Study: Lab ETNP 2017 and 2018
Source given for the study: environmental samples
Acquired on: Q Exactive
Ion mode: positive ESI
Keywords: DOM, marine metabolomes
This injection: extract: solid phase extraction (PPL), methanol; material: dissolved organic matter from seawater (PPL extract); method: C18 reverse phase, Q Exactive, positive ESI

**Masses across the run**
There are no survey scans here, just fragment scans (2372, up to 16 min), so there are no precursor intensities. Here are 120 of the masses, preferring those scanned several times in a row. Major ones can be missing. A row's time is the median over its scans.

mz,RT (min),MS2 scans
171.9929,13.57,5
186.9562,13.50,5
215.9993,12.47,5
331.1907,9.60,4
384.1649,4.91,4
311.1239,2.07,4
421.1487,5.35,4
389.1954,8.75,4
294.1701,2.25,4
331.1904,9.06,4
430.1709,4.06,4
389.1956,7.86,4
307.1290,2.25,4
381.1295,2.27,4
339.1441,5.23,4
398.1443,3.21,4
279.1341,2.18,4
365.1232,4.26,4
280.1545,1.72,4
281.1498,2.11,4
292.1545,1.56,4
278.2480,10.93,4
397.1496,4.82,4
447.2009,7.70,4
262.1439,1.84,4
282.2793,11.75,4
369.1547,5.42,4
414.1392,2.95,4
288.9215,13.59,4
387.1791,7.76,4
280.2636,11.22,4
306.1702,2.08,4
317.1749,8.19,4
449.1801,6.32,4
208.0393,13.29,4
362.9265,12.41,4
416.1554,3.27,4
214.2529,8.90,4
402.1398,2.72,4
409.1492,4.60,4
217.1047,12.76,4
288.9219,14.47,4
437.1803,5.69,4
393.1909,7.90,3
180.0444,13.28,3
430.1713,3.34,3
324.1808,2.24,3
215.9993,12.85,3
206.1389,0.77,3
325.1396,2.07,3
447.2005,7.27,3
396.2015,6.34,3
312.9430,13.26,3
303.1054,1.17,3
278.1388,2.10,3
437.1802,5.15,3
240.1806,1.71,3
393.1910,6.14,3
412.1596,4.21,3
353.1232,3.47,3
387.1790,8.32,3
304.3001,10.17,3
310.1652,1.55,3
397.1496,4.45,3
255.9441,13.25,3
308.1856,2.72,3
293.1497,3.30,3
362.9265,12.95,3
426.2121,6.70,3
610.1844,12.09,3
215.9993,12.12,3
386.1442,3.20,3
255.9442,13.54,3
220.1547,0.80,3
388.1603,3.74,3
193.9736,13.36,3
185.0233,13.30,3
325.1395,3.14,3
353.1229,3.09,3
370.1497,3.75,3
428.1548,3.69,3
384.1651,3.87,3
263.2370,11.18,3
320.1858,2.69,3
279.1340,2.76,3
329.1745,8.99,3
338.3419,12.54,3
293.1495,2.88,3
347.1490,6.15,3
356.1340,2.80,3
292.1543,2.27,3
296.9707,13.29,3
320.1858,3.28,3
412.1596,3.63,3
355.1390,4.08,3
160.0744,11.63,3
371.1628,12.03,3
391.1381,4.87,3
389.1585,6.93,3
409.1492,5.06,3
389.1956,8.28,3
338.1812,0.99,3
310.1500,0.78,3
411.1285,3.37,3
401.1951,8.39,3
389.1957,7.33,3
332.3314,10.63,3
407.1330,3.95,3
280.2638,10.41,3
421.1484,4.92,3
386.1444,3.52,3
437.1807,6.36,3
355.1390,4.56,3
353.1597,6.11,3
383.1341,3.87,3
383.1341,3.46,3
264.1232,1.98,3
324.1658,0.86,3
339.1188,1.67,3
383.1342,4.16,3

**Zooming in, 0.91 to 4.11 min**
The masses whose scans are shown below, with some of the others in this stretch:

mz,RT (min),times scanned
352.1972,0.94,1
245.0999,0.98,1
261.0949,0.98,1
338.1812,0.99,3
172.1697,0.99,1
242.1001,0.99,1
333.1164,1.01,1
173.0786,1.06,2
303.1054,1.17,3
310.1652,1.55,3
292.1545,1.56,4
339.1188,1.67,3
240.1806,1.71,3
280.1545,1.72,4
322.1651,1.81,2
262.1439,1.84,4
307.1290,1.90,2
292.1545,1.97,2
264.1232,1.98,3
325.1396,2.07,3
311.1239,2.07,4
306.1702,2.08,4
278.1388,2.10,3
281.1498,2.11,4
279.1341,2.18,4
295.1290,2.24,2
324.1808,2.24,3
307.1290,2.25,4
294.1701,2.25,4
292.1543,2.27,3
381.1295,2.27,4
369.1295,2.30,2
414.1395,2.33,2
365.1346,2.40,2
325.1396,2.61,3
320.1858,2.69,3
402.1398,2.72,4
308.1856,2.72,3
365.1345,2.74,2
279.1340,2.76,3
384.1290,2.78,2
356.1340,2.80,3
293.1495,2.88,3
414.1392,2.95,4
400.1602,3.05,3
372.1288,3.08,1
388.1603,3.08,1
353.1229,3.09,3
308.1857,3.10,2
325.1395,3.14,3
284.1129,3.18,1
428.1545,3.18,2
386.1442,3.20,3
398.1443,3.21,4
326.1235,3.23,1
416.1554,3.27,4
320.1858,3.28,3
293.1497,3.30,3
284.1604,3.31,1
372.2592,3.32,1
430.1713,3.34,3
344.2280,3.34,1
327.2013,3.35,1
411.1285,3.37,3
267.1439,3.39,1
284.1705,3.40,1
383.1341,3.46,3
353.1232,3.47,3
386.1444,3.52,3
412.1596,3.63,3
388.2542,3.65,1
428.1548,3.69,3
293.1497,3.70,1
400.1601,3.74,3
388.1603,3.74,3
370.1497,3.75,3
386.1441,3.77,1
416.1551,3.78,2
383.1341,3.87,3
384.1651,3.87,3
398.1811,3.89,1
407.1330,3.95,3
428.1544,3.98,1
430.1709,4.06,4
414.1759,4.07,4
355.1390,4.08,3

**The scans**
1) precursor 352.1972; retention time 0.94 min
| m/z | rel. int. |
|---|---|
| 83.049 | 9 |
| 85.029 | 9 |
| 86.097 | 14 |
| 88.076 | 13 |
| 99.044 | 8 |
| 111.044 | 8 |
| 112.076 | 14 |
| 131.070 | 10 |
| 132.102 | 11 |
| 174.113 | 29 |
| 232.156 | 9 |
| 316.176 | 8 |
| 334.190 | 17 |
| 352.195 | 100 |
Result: Likely formula C15H29NO8 ([M+H]+, ion C15H30NO8+). A better scan would help confirm this. Estimated probability 0.86.
Fragment ions:
- 83.049 C5H7O+
- 85.029 C4H5O2+
- 86.097 C5H12N+
- 88.076 C4H10NO+
- 99.044 C5H7O2+
- 111.044 C6H7O2+
- 112.076 C6H10NO+
- 131.070 C6H11O3+
- 132.102 C6H14NO2+
- 174.113 C8H16NO3+
- 316.176 C15H26NO6+ loss of 2 H2O
- 352.195 C15H30NO8+ (precursor)

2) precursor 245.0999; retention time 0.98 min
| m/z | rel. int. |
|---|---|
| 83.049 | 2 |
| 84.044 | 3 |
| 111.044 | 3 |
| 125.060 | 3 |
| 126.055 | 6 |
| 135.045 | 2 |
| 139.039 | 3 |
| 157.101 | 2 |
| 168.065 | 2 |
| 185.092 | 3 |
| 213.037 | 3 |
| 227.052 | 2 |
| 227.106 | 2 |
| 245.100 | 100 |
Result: Ion formula probably C9H18NaO6+. A better scan would help confirm this.

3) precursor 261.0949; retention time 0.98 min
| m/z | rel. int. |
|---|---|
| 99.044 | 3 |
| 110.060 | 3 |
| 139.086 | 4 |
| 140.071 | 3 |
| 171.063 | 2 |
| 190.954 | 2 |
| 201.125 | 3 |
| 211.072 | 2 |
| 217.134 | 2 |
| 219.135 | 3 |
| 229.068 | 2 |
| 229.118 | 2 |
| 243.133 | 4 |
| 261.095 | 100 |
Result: Mass differences fit CH4O to 229.068. Small ions: 140.071 C7H10NO2+, 110.060 C6H8NO+, 99.044 C5H7O2+. No confident formula. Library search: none.

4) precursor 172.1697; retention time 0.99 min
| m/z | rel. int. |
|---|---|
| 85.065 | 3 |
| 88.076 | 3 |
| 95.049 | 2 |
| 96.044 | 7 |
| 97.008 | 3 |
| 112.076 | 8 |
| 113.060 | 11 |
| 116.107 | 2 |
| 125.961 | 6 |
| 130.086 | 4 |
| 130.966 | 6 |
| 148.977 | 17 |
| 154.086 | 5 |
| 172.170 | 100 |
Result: Ion formula probably C10H22NO+.

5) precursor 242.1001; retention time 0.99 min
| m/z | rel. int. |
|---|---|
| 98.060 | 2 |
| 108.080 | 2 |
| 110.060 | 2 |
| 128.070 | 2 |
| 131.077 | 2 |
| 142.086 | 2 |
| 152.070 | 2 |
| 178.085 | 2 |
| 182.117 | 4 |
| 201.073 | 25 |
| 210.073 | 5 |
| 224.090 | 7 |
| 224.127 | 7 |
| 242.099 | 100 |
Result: Ion formula probably C9H17NNaO5+. A better scan would help confirm this. Estimated probability 0.75.
Fragment ions:
- 98.060 C5H8NO+
- 110.060 C6H8NO+
- 128.070 C6H10NO2+
- 142.086 C7H12NO2+
- 152.070 C8H10NO2+
- 201.073 C7H14NaO5+ loss of C2H3N
- 210.073 C8H13NNaO4+ loss of CH4O
- 224.090 C9H15NNaO4+ loss of H2O
- 242.099 C9H17NNaO5+ (precursor)

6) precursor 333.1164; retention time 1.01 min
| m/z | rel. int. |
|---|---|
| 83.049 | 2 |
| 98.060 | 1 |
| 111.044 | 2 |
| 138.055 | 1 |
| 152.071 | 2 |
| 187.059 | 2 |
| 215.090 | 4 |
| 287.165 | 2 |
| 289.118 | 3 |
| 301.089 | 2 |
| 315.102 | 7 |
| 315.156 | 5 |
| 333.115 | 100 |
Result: Ion formula probably C12H22NaO9+. A better scan would help confirm this.

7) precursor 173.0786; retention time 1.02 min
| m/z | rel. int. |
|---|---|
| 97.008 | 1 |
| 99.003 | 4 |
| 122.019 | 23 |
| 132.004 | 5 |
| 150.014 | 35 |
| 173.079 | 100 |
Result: Ion formula probably C6H14NaO4+. A better scan would help confirm this.

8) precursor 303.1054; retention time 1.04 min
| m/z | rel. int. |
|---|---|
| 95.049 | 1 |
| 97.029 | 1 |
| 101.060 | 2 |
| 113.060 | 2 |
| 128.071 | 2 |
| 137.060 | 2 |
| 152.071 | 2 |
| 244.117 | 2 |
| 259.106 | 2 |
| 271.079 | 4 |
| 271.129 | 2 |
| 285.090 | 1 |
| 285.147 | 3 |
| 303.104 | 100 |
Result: Mass differences fit CH4O to 271.079. Small ions: 152.071 C8H10NO2+, 137.060 C8H9O2+, 128.071 C6H10NO2+, 113.060 C6H9O2+, 101.060 C5H9O2+, 97.029 C5H5O2+, 95.049 C6H7O+. No confident formula. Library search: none.

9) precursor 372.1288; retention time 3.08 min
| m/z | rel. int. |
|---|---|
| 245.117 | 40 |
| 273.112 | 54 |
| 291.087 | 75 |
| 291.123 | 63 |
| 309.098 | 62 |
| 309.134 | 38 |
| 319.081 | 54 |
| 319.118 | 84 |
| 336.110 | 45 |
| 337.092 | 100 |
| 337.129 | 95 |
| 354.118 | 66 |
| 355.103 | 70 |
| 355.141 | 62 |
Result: The ion is C16H22NO9+. Estimated probability 1.00.
Fragment ions:
- 245.117 C15H17O3+
- 291.087 C15H15O6+
- 309.098 C15H17O7+ loss of CH5NO2
- 319.081 C16H15O7+ loss of 2 H2O + NH3
- 337.092 C16H17O8+ loss of H2O + NH3
- 354.118 C16H20NO8+ loss of H2O
- 355.103 C16H19O9+ loss of NH3

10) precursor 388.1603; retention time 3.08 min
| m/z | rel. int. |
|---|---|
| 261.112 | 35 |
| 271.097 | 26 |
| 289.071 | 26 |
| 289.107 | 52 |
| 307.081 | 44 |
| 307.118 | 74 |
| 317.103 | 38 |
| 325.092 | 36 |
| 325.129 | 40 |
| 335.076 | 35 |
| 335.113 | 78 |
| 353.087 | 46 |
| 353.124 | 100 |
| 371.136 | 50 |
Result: Likely formula C17H22O9 ([M+NH4]+, ion C17H26NO9+). Estimated probability 0.97.
Fragment ions:
- 261.112 C15H17O4+
- 271.097 C16H15O4+
- 289.071 C15H13O6+
- 289.107 C16H17O5+
- 307.081 C15H15O7+
- 307.118 C16H19O6+
- 317.103 C17H17O6+
- 325.092 C15H17O8+
- 325.129 C16H21O7+ loss of CH5NO2
- 335.113 C17H19O7+ loss of 2 H2O + NH3
- 353.124 C17H21O8+ loss of H2O + NH3

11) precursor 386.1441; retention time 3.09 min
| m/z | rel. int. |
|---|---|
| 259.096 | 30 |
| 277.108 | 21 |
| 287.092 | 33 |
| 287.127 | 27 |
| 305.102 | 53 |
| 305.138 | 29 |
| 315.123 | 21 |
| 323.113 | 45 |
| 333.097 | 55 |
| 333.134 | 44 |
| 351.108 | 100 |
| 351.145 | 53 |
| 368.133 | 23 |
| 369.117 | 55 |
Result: Likely formula C17H20O9 ([M+NH4]+, ion C17H24NO9+). Estimated probability 0.95.
Fragment ions:
- 259.096 C15H15O4+
- 277.108 C15H17O5+
- 287.092 C16H15O5+
- 305.102 C16H17O6+
- 323.113 C16H19O7+ loss of CH5NO2
- 333.097 C17H17O7+ loss of 2 H2O + NH3
- 351.108 C17H19O8+ loss of H2O + NH3

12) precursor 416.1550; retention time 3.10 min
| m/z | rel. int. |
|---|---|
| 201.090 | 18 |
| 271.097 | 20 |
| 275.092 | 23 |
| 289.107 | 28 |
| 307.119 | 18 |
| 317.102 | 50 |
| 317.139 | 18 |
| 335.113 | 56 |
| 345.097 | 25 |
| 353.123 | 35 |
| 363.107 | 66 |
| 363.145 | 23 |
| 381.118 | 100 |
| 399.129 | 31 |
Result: The ion is C18H26NO10+. Estimated probability 1.00.
Fragment ions:
- 201.090 C13H13O2+
- 271.097 C16H15O4+
- 275.092 C15H15O5+
- 289.107 C16H17O5+
- 307.119 C16H19O6+
- 317.102 C17H17O6+
- 335.113 C17H19O7+
- 345.097 C18H17O7+
- 353.123 C17H21O8+ loss of CH5NO2
- 363.107 C18H19O8+ loss of 2 H2O + NH3
- 381.118 C18H21O9+ loss of H2O + NH3
- 399.129 C18H23O10+ loss of NH3

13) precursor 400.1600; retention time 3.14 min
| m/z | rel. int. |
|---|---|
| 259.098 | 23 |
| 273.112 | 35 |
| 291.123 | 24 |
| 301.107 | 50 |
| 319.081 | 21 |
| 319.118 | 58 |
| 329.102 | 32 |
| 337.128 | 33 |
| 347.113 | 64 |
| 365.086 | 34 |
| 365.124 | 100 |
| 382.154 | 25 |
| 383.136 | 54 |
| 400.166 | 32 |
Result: Likely formula C18H22O9 ([M+NH4]+, ion C18H26NO9+). Estimated probability 0.98.
Fragment ions:
- 259.098 C15H15O4+
- 273.112 C16H17O4+
- 291.123 C16H19O5+
- 301.107 C17H17O5+
- 319.081 C16H15O7+
- 319.118 C17H19O6+
- 329.102 C18H17O6+
- 337.128 C17H21O7+ loss of CH5NO2
- 347.113 C18H19O7+ loss of 2 H2O + NH3
- 365.124 C18H21O8+ loss of H2O + NH3

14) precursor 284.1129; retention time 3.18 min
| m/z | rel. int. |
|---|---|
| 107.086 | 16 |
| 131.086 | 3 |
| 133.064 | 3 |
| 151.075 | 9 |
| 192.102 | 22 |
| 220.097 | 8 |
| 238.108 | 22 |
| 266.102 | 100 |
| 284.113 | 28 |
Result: Likely formula C13H17NO6 ([M+H]+, ion C13H18NO6+). Estimated probability 0.95.
Fragment ions:
- 107.086 C8H11+
- 151.075 C9H11O2+
- 192.102 C11H14NO2+ loss of C2H4O4
- 220.097 C12H14NO3+ loss of CH2O2 + H2O
- 238.108 C12H16NO4+ loss of CH2O2
- 266.102 C13H16NO5+ loss of H2O
- 284.113 C13H18NO6+ (precursor)

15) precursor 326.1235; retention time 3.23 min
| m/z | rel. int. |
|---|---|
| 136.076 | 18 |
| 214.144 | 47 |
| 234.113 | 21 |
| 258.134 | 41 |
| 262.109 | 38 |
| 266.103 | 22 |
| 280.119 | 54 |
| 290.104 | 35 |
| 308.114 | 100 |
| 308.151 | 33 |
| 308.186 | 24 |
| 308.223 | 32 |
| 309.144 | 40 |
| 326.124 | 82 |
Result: Likely formula C15H19NO7 ([M+H]+, ion C15H20NO7+). Estimated probability 0.71.
Fragment ions:
- 136.076 C8H10NO+
- 234.113 C13H16NO3+ loss of C2H4O4
- 262.109 C14H16NO4+ loss of CH2O2 + H2O
- 266.103 C13H16NO5+ loss of C2H4O2
- 280.119 C14H18NO5+ loss of CH2O2
- 308.114 C15H18NO6+ loss of H2O
- 326.124 C15H20NO7+ (precursor)

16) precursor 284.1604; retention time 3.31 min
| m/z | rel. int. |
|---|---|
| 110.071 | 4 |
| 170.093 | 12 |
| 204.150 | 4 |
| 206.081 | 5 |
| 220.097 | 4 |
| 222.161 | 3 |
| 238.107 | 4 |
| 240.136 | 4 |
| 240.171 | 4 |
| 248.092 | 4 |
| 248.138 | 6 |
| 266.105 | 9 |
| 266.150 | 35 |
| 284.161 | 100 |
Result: Ion formula probably C13H22N3O4+. Estimated probability 0.85.
Fragment ions:
- 110.071 C5H8N3+
- 170.093 C7H12N3O2+
- 204.150 C12H18N3+ loss of CH4O4
- 206.081 C11H12NO3+
- 220.097 C12H14NO3+
- 222.161 C12H20N3O+ loss of CH2O3
- 238.107 C12H16NO4+ loss of CH6N2
- 240.171 C12H22N3O2+ loss of CO2
- 266.150 C13H20N3O3+ loss of H2O
- 284.161 C13H22N3O4+ (precursor)

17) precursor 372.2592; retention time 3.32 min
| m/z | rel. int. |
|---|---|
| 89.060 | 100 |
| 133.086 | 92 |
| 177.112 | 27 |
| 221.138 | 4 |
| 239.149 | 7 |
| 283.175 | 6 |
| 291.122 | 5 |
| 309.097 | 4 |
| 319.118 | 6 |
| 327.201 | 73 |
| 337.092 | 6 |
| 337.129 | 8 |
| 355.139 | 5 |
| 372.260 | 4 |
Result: Likely formula C16H34O8 ([M+NH4]+, ion C16H38NO8+). Estimated probability 0.96.
Fragment ions:
- 89.060 C4H9O2+
- 133.086 C6H13O3+
- 177.112 C8H17O4+
- 239.149 C10H23O6+
- 283.175 C12H27O7+ loss of C4H11NO
- 327.201 C14H31O8+ loss of C2H7N
- 372.260 C16H38NO8+ (precursor)
Possible structures for C16H34O8 [M+NH4]+ (probability):
- CCOCCOCCOCCOCCOCCOCCOCCO (0.20)
- something else (0.80)

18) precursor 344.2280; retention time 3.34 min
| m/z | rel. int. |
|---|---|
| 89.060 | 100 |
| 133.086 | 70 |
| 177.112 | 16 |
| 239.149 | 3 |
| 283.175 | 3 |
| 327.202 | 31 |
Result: C14H30O8, seen as [M+NH4]+; assigned to heptaethylene glycol, OCCOCCOCCOCCOCCOCCOCCO. Estimated probability 0.96.
Fragment ions:
- 89.060 C4H9O2+ from *CCOCCO
- 133.086 C6H13O3+ from *CCOCCOCCO
- 177.112 C8H17O4+ from *CCOCCOCCOCCO
- 327.202 C14H31O8+ loss of NH3
Possible structures for C14H30O8 [M+NH4]+ (probability):
- heptaethylene glycol, OCCOCCOCCOCCOCCOCCOCCO (0.96)
- something else (0.04)

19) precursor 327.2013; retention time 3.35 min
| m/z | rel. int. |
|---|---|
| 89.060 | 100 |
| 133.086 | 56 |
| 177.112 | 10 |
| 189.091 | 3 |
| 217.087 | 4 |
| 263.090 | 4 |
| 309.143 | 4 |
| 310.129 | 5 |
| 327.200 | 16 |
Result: Appears at about the same time as scan 18, and the two masses fit one molecule, C14H30O8, as [M+NH4]+ there and [M+H]+ here. [M+H]+ of C14H30O8; probably heptaethylene glycol, OCCOCCOCCOCCOCCOCCOCCO or a near isomer. Estimated probability 0.70.
Fragment ions:
- 89.060 C4H9O2+
- 133.086 C6H13O3+
- 177.112 C8H17O4+
- 327.200 C14H31O8+ (precursor)
Possible structures for C14H30O8 [M+H]+ (probability):
- heptaethylene glycol, OCCOCCOCCOCCOCCOCCOCCO (0.14)
- something else (0.86)

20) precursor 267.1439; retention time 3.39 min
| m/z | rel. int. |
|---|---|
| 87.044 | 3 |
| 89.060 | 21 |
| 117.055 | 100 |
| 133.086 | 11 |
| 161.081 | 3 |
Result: The ion is C11H23O7+. Estimated probability 1.00. Likely class: Carboxylic acids and derivatives.
Fragment ions:
- 89.060 C4H9O2+
- 117.055 C5H9O3+
- 133.086 C6H13O3+

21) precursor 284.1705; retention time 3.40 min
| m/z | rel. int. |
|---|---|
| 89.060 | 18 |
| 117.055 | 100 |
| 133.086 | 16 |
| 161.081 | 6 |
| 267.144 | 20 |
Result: Tentatively COC(=O)COCCOCCOCCOCCO (C11H22O7, [M+NH4]+). Estimated probability 0.69.
Fragment ions:
- 89.060 C4H9O2+
- 117.055 C5H9O3+
- 133.086 C6H13O3+
- 267.144 C11H23O7+ loss of NH3
Possible structures for C11H22O7 [M+NH4]+ (probability):
- COC(=O)COCCOCCOCCOCCO (0.69)
- something else (0.31)

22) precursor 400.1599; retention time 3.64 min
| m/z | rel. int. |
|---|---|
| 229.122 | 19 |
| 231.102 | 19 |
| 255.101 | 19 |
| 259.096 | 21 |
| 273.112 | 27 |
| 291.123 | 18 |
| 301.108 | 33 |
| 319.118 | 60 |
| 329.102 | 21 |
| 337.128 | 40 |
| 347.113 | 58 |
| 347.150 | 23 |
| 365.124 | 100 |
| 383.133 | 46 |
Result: The ion is C18H26NO9+. Estimated probability 1.00.
Fragment ions:
- 229.122 C15H17O2+
- 231.102 C14H15O3+
- 255.101 C16H15O3+
- 259.096 C15H15O4+
- 273.112 C16H17O4+
- 291.123 C16H19O5+
- 301.108 C17H17O5+
- 319.118 C17H19O6+
- 329.102 C18H17O6+
- 337.128 C17H21O7+ loss of CH5NO2
- 347.113 C18H19O7+ loss of 2 H2O + NH3
- 365.124 C18H21O8+ loss of H2O + NH3
- 383.133 C18H23O9+ loss of NH3

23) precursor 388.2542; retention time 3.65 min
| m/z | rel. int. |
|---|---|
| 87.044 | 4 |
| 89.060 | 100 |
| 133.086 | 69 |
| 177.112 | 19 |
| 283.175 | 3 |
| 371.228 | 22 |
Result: C16H34O9, seen as [M+NH4]+; assigned to Octaethylene glycol, OCCOCCOCCOCCOCCOCCOCCOCCO. Estimated probability 0.91.
Fragment ions:
- 87.044 C4H7O2+
- 89.060 C4H9O2+ from *CCOCCO
- 133.086 C6H13O3+ from *CCOCCOCCO
- 177.112 C8H17O4+ from *CCOCCOCCOCCO
- 371.228 C16H35O9+ loss of NH3
Possible structures for C16H34O9 [M+NH4]+ (probability):
- Octaethylene glycol, OCCOCCOCCOCCOCCOCCOCCOCCO (0.91)
- something else (0.09)

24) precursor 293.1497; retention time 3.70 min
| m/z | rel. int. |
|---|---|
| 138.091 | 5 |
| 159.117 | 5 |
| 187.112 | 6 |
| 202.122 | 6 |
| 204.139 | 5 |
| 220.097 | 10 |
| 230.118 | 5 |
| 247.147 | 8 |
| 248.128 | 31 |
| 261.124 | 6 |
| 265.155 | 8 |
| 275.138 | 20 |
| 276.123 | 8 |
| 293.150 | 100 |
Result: Likely formula C15H20N2O4 ([M+H]+, ion C15H21N2O4+). Estimated probability 0.73.
Fragment ions:
- 138.091 C8H12NO+
- 159.117 C12H15+
- 187.112 C13H15O+
- 202.122 C13H16NO+ loss of C2H5NO3
- 204.139 C13H18NO+ loss of C2H3NO3
- 220.097 C12H14NO3+ loss of C3H7NO
- 230.118 C14H16NO2+ loss of CH5NO2
- 248.128 C14H18NO3+ loss of CH3NO
- 261.124 C14H17N2O3+ loss of CH4O
- 265.155 C14H21N2O3+ loss of CO
- 275.138 C15H19N2O3+ loss of H2O
- 276.123 C15H18NO4+ loss of NH3
- 293.150 C15H21N2O4+ (precursor)
Possible structures for C15H20N2O4 [M+H]+ (probability):
- Bripiodionen, CC(C)C1OC(=C2C(=O)C(CC(N)=O)N=C2O)C=CC1C (0.06)
- Epiderstatin, CC1CC(C)C(O)=NC1=CC(=O)CC1CC(=O)N=C(O)C1 (0.05)
- something else (0.89)

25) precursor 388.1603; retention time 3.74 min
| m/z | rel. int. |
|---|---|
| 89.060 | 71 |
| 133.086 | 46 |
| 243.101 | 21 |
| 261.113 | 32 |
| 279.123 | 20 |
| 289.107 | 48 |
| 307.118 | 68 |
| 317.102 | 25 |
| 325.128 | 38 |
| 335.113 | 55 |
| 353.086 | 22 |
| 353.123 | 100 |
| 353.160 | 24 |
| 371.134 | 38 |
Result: Likely formula C17H22O9 ([M+NH4]+, ion C17H26NO9+). Estimated probability 0.98.
Fragment ions:
- 89.060 C4H9O2+
- 133.086 C6H13O3+
- 243.101 C15H15O3+
- 261.113 C15H17O4+
- 279.123 C15H19O5+
- 289.107 C16H17O5+
- 307.118 C16H19O6+
- 317.102 C17H17O6+
- 325.128 C16H21O7+ loss of CH5NO2
- 335.113 C17H19O7+ loss of 2 H2O + NH3
- 353.123 C17H21O8+ loss of H2O + NH3
- 371.134 C17H23O9+ loss of NH3

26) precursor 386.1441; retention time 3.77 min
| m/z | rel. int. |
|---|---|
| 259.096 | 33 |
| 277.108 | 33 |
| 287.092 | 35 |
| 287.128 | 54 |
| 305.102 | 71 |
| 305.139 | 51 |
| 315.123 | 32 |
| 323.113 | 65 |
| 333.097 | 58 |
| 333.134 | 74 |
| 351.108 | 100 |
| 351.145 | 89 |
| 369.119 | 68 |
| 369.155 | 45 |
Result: Likely formula C17H20O9 ([M+NH4]+, ion C17H24NO9+). Estimated probability 0.95.
Fragment ions:
- 259.096 C15H15O4+
- 277.108 C15H17O5+
- 287.092 C16H15O5+
- 305.102 C16H17O6+
- 323.113 C16H19O7+ loss of CH5NO2
- 333.097 C17H17O7+ loss of 2 H2O + NH3
- 351.108 C17H19O8+ loss of H2O + NH3
- 369.119 C17H21O9+ loss of NH3

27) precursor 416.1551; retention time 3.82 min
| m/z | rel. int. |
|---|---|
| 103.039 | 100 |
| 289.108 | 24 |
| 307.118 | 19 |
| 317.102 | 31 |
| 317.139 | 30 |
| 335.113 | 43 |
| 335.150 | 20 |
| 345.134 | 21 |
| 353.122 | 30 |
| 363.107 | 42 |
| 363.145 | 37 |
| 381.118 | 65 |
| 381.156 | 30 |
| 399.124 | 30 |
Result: Likely formula C18H22O10 ([M+NH4]+, ion C18H26NO10+). Estimated probability 0.96.
Fragment ions:
- 103.039 C4H7O3+
- 289.108 C16H17O5+
- 307.118 C16H19O6+
- 317.102 C17H17O6+
- 335.113 C17H19O7+
- 363.107 C18H19O8+ loss of 2 H2O + NH3
- 381.118 C18H21O9+ loss of H2O + NH3

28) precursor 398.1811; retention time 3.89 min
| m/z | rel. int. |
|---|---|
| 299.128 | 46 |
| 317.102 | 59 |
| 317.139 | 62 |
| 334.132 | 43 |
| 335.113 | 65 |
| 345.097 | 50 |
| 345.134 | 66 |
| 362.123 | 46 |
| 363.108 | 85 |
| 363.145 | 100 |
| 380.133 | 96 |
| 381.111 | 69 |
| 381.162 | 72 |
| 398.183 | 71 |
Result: The ion is C19H28NO8+. Estimated probability 1.00.
Fragment ions:
- 299.128 C18H19O4+
- 317.102 C17H17O6+
- 317.139 C18H21O5+
- 335.113 C17H19O7+
- 345.134 C19H21O6+ loss of 2 H2O + NH3
- 363.145 C19H23O7+ loss of H2O + NH3
- 398.183 C19H28NO8+ (precursor)

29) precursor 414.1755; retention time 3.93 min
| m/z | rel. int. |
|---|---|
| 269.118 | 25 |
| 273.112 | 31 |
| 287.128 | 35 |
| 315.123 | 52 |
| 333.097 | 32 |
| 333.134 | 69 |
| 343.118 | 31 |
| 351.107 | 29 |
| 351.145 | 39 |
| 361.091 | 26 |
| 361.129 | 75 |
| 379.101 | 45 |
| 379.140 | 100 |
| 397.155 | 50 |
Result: Likely formula C19H24O9 ([M+NH4]+, ion C19H28NO9+). Estimated probability 0.98.
Fragment ions:
- 269.118 C17H17O3+
- 273.112 C16H17O4+
- 287.128 C17H19O4+
- 315.123 C18H19O5+
- 333.097 C17H17O7+
- 333.134 C18H21O6+
- 343.118 C19H19O6+
- 351.107 C17H19O8+
- 351.145 C18H23O7+ loss of CH5NO2
- 361.129 C19H21O7+ loss of 2 H2O + NH3
- 379.140 C19H23O8+ loss of H2O + NH3

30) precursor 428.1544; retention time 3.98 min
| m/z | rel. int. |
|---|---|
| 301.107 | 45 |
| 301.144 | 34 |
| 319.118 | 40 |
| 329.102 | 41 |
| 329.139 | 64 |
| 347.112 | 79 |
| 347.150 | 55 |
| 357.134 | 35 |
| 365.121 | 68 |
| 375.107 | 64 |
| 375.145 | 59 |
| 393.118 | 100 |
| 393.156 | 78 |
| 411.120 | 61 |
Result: The ion is C19H26NO10+. Estimated probability 0.99.
Fragment ions:
- 301.107 C17H17O5+
- 301.144 C18H21O4+
- 319.118 C17H19O6+
- 329.102 C18H17O6+
- 347.112 C18H19O7+
- 375.107 C19H19O8+ loss of 2 H2O + NH3
- 393.118 C19H21O9+ loss of H2O + NH3

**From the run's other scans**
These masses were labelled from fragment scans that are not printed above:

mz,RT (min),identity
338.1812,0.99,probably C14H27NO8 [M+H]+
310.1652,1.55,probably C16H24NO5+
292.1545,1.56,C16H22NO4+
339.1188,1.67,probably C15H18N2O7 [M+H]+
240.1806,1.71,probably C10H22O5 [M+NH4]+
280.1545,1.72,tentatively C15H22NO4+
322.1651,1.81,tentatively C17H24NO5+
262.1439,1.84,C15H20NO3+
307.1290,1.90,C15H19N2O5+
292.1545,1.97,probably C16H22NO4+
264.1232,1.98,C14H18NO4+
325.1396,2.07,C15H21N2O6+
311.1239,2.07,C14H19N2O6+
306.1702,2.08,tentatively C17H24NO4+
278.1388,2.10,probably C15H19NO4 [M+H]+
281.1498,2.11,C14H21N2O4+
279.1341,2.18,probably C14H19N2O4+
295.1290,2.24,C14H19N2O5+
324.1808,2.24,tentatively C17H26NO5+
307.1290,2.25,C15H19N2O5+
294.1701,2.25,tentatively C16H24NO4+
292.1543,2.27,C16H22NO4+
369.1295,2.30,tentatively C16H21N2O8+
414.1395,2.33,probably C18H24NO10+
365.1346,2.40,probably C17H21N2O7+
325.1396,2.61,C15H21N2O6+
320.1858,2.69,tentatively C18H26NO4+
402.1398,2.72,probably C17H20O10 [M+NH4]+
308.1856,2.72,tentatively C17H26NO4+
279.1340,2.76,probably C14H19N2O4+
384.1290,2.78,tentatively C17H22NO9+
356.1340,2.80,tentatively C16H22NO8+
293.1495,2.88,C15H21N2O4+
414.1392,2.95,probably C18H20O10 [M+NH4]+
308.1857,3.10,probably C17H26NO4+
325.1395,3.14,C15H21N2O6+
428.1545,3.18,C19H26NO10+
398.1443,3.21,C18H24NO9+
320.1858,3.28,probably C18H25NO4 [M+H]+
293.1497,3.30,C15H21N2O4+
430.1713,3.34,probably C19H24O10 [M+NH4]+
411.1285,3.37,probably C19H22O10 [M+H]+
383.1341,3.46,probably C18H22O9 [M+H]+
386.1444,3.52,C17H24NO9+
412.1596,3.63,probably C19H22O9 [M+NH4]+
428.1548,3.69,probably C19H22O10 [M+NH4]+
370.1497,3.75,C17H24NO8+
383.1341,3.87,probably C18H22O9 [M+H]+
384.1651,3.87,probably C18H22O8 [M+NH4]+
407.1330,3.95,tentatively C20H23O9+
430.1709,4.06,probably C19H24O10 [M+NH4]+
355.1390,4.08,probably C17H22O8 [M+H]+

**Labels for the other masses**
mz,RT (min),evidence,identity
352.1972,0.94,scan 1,probably C15H29NO8 [M+H]+
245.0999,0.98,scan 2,tentatively C9H18NaO6+
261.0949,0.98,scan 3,unknown
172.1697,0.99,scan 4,tentatively C10H22NO+
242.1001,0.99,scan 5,tentatively C9H17NNaO5+
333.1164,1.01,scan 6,tentatively C12H22NaO9+
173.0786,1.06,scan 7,tentatively C6H14NaO4+
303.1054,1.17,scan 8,unknown
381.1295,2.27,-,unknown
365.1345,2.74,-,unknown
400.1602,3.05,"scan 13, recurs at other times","probably C18H22O9 [M+NH4]+ (perhaps background, or a peak's tail)"
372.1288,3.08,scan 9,C16H22NO9+
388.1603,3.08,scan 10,probably C17H22O9 [M+NH4]+
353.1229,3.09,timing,probably [M+H-H2O]+ of the molecule that gives 388.1603 (C17H22O9)
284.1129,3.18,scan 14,probably C13H17NO6 [M+H]+
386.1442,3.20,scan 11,probably C17H20O9 [M+NH4]+
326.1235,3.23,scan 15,probably C15H19NO7 [M+H]+
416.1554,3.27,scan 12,C18H26NO10+
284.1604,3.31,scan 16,tentatively C13H22N3O4+
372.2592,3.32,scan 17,"probably C16H34O8 [M+NH4]+, in a PEG-type series, so probably a contaminant"
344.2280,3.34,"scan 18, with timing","probably [M+NH4]+ of the molecule that gives 327.2013 (likely heptaethylene glycol or an isomer), usually a lab contaminant"
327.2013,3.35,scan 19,"likely heptaethylene glycol or an isomer, C14H30O8 [M+H]+, usually a lab contaminant"
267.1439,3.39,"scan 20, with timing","probably [M+H]+ of the molecule that gives 284.1705 (tentatively COC(=O)COCCOCCOCCOCCO), usually a lab contaminant"
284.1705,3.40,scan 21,"tentatively COC(=O)COCCOCCOCCOCCO, C11H22O7 [M+NH4]+, usually a lab contaminant"
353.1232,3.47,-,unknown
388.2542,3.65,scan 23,"Octaethylene glycol, C16H34O9 [M+NH4]+, usually a lab contaminant"
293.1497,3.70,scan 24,probably C15H20N2O4 [M+H]+
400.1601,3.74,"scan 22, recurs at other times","C18H26NO9+ (perhaps background, or a peak's tail)"
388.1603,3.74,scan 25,probably C17H22O9 [M+NH4]+
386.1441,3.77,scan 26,probably C17H20O9 [M+NH4]+
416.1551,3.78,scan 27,probably C18H22O10 [M+NH4]+
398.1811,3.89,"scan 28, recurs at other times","C19H28NO8+ (perhaps background, or a peak's tail)"
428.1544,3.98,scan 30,C19H26NO10+
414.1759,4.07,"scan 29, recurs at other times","probably C19H24O9 [M+NH4]+ (perhaps background, or a peak's tail)"

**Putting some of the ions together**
- At 3.08 min, 2 masses probably come from one molecule, C17H22O9: 388.1603 [M+NH4]+ and 353.1229 [M+H-H2O]+.
- At 3.35 min, 2 masses probably come from one molecule, likely heptaethylene glycol or an isomer (C14H30O8), usually a lab contaminant: 327.2013 [M+H]+ and 344.2280 [M+NH4]+.
- At 3.40 min, 2 masses probably come from one molecule, tentatively COC(=O)COCCOCCOCCOCCO (C11H22O7), usually a lab contaminant: 284.1705 [M+NH4]+ and 267.1439 [M+H]+.